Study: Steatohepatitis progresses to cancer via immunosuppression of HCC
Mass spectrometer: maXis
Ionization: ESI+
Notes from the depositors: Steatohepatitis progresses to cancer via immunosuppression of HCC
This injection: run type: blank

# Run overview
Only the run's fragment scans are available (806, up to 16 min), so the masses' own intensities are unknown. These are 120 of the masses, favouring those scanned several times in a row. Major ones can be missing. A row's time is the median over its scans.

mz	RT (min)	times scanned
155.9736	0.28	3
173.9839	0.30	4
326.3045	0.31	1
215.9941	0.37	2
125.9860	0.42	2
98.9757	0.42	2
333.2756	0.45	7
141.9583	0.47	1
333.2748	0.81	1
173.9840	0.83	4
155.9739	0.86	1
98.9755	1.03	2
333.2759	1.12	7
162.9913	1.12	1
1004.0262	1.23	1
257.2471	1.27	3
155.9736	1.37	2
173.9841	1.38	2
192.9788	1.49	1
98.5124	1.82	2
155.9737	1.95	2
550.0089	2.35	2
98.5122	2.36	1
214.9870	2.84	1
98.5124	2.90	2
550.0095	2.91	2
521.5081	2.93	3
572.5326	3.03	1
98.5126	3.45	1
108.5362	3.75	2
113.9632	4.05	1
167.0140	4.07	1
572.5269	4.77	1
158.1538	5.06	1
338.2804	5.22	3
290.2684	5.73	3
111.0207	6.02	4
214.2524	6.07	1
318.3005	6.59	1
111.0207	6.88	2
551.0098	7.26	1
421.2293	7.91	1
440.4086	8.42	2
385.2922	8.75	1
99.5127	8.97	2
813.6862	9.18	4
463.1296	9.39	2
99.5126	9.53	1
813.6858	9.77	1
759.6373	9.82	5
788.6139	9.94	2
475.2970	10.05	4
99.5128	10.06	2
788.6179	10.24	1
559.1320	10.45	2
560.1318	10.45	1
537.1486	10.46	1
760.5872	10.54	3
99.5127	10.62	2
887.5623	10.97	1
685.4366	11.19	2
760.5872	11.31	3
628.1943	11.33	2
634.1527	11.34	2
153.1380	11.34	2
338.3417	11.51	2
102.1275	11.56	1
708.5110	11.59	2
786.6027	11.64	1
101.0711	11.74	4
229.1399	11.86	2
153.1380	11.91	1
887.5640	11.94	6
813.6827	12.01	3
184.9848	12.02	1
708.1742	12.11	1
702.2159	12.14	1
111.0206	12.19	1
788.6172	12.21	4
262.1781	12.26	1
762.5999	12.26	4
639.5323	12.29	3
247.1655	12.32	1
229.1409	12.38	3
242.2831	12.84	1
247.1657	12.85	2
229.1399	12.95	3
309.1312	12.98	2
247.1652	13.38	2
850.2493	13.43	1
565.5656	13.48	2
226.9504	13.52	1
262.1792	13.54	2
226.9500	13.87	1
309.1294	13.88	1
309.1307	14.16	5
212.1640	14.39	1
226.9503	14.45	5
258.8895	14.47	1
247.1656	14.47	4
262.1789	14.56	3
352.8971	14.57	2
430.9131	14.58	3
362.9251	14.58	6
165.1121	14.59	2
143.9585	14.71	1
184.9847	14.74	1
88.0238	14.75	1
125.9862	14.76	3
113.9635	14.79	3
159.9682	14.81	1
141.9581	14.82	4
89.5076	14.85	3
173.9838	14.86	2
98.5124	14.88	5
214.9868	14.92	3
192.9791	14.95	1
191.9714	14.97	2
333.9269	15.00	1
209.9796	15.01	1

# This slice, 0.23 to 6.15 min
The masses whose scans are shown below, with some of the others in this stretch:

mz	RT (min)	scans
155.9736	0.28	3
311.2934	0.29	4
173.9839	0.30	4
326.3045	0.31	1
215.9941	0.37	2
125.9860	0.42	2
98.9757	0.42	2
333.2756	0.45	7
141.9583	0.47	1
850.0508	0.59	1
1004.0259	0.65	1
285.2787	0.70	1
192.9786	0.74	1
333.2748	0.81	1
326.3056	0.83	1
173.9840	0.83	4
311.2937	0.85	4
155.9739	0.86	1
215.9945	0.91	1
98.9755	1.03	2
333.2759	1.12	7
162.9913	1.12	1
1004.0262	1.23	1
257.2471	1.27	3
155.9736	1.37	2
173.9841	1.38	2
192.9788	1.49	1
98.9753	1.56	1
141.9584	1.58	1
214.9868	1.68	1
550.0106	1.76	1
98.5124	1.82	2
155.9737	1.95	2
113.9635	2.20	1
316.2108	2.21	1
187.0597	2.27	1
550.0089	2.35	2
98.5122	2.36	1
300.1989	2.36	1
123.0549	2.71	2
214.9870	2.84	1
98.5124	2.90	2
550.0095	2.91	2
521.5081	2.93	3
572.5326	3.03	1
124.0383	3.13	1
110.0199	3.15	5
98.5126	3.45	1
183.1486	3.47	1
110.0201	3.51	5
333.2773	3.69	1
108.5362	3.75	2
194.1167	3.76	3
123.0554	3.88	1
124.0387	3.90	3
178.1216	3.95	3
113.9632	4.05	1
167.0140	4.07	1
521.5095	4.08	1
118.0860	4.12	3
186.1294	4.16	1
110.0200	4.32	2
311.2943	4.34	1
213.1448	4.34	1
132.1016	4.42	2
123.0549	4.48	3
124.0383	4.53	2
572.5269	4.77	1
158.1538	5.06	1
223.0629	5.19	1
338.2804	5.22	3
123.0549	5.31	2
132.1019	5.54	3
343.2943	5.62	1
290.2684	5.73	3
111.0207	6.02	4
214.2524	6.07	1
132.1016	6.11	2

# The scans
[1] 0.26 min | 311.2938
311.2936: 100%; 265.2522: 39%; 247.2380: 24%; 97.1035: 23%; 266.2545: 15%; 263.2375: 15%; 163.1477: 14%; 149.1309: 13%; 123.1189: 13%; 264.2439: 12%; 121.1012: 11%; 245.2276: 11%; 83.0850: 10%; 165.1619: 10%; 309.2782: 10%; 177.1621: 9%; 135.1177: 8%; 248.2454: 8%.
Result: Ion formula C20H39O2+; adduct and structure open. May be an in-source fragment. (p = 1.00).
Fragment ions:
- 311.2936 = C20H39O2+ precursor
- 265.2522 = C18H33O+
- 263.2375 = C18H31O+
- 245.2276 = C18H29+
- 165.1619 = C12H21+
- 163.1477 = C12H19+
- 149.1309 = C11H17+
- 135.1177 = C10H15+
- 121.1012 = C9H13+
- 83.0850 = C6H11+

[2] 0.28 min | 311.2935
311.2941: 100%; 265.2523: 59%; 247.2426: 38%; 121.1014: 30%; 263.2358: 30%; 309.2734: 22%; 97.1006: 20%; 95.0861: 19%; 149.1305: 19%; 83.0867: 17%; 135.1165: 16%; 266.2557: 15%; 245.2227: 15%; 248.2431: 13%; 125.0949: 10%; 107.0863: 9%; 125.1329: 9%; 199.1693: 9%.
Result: Ion formula C20H39O2+; adduct and structure open. May be an in-source fragment. (p = 0.98).
Fragment ions:
- 311.2941 = C20H39O2+ precursor
- 265.2523 = C18H33O+
- 263.2358 = C18H31O+
- 247.2426 = C18H31+
- 199.1693 = C12H23O2+
- 135.1165 = C10H15+
- 125.1329 = C9H17+
- 125.0949 = C8H13O+
- 121.1014 = C9H13+
- 107.0863 = C8H11+
- 97.1006 = C7H13+
- 95.0861 = C7H11+
- 83.0867 = C6H11+

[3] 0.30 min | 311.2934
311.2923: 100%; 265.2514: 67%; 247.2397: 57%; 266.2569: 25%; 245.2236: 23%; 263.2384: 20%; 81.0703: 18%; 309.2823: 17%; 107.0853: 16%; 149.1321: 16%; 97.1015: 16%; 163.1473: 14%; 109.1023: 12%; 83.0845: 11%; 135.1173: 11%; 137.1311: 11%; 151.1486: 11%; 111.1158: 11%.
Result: Ion formula C20H39O2+; adduct and structure open. May be an in-source fragment. (p = 1.00).
Fragment ions:
- 311.2923 = C20H39O2+ precursor
- 265.2514 = C18H33O+
- 263.2384 = C18H31O+
- 247.2397 = C18H31+
- 245.2236 = C18H29+
- 163.1473 = C12H19+
- 151.1486 = C11H19+
- 149.1321 = C11H17+
- 137.1311 = C10H17+
- 135.1173 = C10H15+
- 111.1158 = C8H15+
- 109.1023 = C8H13+
- 107.0853 = C8H11+
- 97.1015 = C7H13+
- 83.0845 = C6H11+
- 81.0703 = C6H9+

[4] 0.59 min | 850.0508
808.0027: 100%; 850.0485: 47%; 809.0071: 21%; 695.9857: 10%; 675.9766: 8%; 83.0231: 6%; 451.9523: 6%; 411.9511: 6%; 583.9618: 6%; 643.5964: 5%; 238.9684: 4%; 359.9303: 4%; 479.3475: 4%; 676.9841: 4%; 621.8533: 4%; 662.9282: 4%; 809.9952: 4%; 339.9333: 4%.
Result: Mass differences fit C3H6 to 808.0027.

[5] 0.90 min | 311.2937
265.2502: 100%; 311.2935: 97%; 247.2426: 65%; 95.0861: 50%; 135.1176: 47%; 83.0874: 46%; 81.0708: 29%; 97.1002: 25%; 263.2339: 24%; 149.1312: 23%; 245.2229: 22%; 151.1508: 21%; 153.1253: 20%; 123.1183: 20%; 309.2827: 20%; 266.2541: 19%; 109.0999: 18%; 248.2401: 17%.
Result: Likely formula C20H38O2 ([M+H]+, ion C20H39O2+). (p = 0.90).
Fragment ions:
- 311.2935 = C20H39O2+ precursor
- 265.2502 = C18H33O+
- 263.2339 = C18H31O+
- 247.2426 = C18H31+
- 149.1312 = C11H17+
- 135.1176 = C10H15+
- 123.1183 = C9H15+
- 109.0999 = C8H13+
- 97.1002 = C7H13+
- 95.0861 = C7H11+
- 81.0708 = C6H9+

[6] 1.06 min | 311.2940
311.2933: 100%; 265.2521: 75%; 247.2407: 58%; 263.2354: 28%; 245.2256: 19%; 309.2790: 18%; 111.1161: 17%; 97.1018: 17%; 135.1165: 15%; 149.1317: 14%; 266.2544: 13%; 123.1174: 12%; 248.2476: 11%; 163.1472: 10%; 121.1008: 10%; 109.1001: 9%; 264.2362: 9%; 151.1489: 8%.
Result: C20H38O2, [M+H]+: FA 18:1 ethyl ester or an isomer (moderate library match).
Fragment ions:
- 311.2933 = C20H39O2+ precursor
- 265.2521 = C18H33O+
- 247.2407 = C18H31+
- 163.1472 = C12H19+
- 151.1489 = C11H19+
- 149.1317 = C11H17+
- 135.1165 = C10H15+
- 123.1174 = C9H15+
- 121.1008 = C9H13+
- 111.1161 = C8H15+
- 109.1001 = C8H13+
- 97.1018 = C7H13+

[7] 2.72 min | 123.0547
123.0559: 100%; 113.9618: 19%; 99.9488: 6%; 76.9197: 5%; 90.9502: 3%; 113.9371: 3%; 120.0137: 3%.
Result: Reads as inorganic or metal-containing ion. (p = 0.80)

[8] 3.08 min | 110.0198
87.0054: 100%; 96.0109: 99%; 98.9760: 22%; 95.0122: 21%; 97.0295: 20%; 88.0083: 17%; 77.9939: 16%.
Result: Reads as inorganic or metal-containing ion. A better scan would help confirm this. (p = 0.80)

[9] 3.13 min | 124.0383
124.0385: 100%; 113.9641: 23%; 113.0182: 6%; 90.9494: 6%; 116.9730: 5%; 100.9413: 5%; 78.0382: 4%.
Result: Best ion formula, uncertain: C6H6NO2+. A better scan would help confirm this.

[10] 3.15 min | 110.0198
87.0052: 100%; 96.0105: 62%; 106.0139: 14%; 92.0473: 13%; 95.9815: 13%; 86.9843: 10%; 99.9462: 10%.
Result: Reads as inorganic or metal-containing ion. A better scan would help confirm this. (p = 0.80)

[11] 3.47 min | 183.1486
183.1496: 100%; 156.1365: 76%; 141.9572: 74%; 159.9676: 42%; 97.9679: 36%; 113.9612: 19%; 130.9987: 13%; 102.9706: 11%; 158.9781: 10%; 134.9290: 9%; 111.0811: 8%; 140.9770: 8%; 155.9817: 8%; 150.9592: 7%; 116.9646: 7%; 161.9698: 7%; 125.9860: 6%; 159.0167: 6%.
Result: Ion formula C10H19N2O+; adduct and structure open. A better scan would help confirm this. Much of the strong signal is not assigned to this ion.

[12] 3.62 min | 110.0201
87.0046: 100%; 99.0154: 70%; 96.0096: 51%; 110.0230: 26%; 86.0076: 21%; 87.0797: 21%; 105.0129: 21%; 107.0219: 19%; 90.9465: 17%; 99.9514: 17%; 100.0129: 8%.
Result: Reads as inorganic or metal-containing ion. A better scan would help confirm this. (p = 0.80)

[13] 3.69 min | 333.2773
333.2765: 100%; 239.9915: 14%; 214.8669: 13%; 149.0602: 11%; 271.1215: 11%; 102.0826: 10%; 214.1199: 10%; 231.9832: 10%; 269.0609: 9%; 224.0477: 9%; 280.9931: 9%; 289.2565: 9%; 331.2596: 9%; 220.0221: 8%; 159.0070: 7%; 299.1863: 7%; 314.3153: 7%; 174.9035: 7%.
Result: Best ion formula, uncertain: C20H38NaO2+. This ion alone may not settle the call.

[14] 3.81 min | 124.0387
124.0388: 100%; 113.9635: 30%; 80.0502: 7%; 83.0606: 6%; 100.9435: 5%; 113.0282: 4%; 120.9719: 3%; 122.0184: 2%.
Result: Ion formula C6H6NO2+; adduct and structure open. A better scan would help confirm this.

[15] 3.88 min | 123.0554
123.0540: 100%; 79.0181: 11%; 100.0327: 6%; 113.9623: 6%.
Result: Likely formula C6H6N2O ([M+H]+, ion C6H7N2O+).

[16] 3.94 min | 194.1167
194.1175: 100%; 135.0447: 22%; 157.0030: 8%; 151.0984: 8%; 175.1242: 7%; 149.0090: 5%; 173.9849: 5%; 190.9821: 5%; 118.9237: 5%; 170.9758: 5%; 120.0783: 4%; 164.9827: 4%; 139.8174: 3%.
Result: Best ion formula, uncertain: C11H16NO2+. A better scan would help confirm this.

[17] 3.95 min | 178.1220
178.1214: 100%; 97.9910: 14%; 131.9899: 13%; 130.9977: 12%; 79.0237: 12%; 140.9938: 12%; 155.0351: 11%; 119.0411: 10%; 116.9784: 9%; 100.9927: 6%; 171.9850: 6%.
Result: Best ion formula, uncertain: C11H16NO+. A better scan would help confirm this.

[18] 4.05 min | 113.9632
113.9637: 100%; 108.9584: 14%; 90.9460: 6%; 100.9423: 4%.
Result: Reads as iron adduct ion (FeC2H4NO+). (p = 0.96)

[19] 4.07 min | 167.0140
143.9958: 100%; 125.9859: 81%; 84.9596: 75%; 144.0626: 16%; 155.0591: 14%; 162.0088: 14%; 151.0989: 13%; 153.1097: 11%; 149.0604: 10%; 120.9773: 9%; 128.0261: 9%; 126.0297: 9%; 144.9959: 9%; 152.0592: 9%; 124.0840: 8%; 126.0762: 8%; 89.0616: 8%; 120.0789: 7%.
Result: Reads as manganese adduct ion (MnC6H10NO+). (p = 0.63)

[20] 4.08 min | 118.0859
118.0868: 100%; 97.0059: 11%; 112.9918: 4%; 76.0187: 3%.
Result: Ion formula C5H12NO2+; adduct and structure open. A better scan would help confirm this.

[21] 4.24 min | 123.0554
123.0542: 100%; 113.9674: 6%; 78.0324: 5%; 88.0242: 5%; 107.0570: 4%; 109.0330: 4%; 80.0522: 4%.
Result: Best ion formula, uncertain: C6H7N2O+.

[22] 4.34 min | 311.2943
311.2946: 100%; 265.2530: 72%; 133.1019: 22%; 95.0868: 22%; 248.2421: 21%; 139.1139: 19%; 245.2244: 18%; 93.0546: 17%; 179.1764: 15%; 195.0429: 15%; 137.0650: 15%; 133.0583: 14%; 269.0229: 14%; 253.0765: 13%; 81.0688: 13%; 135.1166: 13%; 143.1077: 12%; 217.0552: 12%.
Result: Best ion formula, uncertain: C20H39O2+.

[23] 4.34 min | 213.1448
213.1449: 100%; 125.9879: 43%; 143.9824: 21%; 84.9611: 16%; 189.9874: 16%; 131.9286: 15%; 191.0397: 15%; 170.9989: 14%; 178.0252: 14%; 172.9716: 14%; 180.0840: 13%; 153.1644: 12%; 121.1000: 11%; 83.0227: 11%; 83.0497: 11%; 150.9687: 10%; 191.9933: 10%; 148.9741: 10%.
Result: No annotation.

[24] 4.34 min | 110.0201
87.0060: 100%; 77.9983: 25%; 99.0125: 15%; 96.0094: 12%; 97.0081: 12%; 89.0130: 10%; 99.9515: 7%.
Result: Reads as inorganic or metal-containing ion. (p = 0.81)

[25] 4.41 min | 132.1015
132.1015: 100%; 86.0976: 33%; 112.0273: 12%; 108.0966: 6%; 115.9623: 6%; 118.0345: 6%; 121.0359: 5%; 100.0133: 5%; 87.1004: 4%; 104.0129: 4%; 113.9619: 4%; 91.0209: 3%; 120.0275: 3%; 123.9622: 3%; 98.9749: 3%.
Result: Likely formula C6H13NO2 ([M+H]+, ion C6H14NO2+).

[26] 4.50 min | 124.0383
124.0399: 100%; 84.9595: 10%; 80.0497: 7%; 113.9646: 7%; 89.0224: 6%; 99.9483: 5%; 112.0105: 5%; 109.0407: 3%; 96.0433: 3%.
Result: Best ion formula, uncertain: C6H6NO2+. A better scan would help confirm this.

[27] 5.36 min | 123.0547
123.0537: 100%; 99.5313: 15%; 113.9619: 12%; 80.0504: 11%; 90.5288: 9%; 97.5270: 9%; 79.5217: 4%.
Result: Likely formula C6H6N2O ([M+H]+, ion C6H7N2O+).

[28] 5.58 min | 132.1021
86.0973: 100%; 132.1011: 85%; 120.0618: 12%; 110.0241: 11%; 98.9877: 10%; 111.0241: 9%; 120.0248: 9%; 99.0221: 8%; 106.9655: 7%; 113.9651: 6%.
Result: Likely formula C6H13NO2 ([M+H]+, ion C6H14NO2+). (p = 0.99). Likely class: Carboxylic acids and derivatives.
Fragment ions:
- 132.1011 = C6H14NO2+ precursor
- 86.0973 = C5H12N+
Possible structures for C6H13NO2 [M+H]+ (probability):
- Isoleucine, CCC(C)C(N)C(=O)O: 13%
- Leucine, CC(C)CC(N)C(=O)O: 5%
- not listed: 82%

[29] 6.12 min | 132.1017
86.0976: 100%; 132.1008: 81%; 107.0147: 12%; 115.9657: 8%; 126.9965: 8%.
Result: Likely formula C6H13NO2 ([M+H]+, ion C6H14NO2+). (p = 0.93).
Fragment ions:
- 132.1008 = C6H14NO2+ precursor
- 86.0976 = C5H12N+
Possible structures for C6H13NO2 [M+H]+ (probability):
- Isoleucine, CCC(C)C(N)C(=O)O: 26%
- Leucine, CC(C)CC(N)C(=O)O: 4%
- not listed: 70%

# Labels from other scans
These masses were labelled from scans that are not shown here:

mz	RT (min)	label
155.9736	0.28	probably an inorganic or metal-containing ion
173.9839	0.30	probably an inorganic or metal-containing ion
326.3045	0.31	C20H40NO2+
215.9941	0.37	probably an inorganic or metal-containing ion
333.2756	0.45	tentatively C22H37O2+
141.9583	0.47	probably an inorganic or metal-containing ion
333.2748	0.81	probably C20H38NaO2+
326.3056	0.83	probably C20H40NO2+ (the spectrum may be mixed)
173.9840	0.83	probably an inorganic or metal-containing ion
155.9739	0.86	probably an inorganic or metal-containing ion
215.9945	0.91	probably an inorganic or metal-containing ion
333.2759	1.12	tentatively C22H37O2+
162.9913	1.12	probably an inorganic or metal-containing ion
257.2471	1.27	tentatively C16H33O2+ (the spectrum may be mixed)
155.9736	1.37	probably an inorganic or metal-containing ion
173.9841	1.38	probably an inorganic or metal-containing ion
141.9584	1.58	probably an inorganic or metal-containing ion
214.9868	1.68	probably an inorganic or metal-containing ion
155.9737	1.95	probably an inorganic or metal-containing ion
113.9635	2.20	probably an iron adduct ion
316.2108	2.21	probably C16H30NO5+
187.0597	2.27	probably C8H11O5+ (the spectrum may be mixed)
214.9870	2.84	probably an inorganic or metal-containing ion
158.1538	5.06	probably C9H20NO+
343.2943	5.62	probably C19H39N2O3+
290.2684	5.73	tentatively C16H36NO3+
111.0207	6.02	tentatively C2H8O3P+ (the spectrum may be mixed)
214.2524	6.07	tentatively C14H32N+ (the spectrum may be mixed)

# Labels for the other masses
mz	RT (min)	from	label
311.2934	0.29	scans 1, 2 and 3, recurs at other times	C20H39O2+ (perhaps background, or a peak's tail)
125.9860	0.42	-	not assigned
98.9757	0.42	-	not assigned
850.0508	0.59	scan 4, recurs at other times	not assigned (perhaps background, or a peak's tail)
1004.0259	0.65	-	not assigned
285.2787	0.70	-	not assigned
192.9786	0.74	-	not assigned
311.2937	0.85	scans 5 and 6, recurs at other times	tentatively FA 18:1 ethyl ester or an isomer, C20H38O2 [M+H]+ (perhaps background, or a peak's tail)
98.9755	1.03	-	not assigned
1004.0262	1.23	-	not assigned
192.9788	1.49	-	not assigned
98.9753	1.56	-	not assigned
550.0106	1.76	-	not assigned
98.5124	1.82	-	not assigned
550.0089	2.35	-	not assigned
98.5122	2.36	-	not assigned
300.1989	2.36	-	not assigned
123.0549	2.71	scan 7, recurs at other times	probably an inorganic or metal-containing ion (perhaps background, or a peak's tail)
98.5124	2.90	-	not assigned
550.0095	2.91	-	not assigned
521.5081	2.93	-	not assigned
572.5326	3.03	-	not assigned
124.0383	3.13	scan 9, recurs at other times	tentatively C6H6NO2+ (perhaps background, or a peak's tail)
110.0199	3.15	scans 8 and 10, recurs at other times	probably an inorganic or metal-containing ion (perhaps background, or a peak's tail)
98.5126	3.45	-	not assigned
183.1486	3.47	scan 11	probably C10H19N2O+ (the spectrum may be mixed)
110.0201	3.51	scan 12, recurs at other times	probably an inorganic or metal-containing ion (perhaps background, or a peak's tail)
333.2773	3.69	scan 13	tentatively C20H38NaO2+
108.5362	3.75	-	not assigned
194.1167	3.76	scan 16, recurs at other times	tentatively C11H16NO2+ (perhaps background, or a peak's tail)
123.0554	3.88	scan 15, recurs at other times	probably C6H6N2O [M+H]+ (perhaps background, or a peak's tail)
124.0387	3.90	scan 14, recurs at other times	probably C6H6NO2+ (perhaps background, or a peak's tail)
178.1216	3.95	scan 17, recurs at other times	tentatively C11H16NO+ (perhaps background, or a peak's tail)
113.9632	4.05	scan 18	probably an iron adduct ion
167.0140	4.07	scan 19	probably a manganese adduct ion
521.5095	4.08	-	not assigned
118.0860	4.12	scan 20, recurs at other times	probably C5H12NO2+ (perhaps background, or a peak's tail)
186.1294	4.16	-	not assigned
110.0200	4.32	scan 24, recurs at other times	probably an inorganic or metal-containing ion (perhaps background, or a peak's tail)
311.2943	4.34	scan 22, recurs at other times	tentatively C20H39O2+ (perhaps background, or a peak's tail)
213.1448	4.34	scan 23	not assigned
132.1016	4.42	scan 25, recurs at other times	probably C6H13NO2 [M+H]+ (perhaps background, or a peak's tail)
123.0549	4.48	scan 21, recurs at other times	tentatively C6H7N2O+ (perhaps background, or a peak's tail)
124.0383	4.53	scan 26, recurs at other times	tentatively C6H6NO2+ (perhaps background, or a peak's tail)
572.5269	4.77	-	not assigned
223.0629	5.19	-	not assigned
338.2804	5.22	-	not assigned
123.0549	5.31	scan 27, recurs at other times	probably C6H6N2O [M+H]+ (perhaps background, or a peak's tail)
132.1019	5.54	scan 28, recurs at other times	probably C6H13NO2 [M+H]+ (perhaps background, or a peak's tail)
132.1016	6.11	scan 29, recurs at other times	probably C6H13NO2 [M+H]+ (perhaps background, or a peak's tail)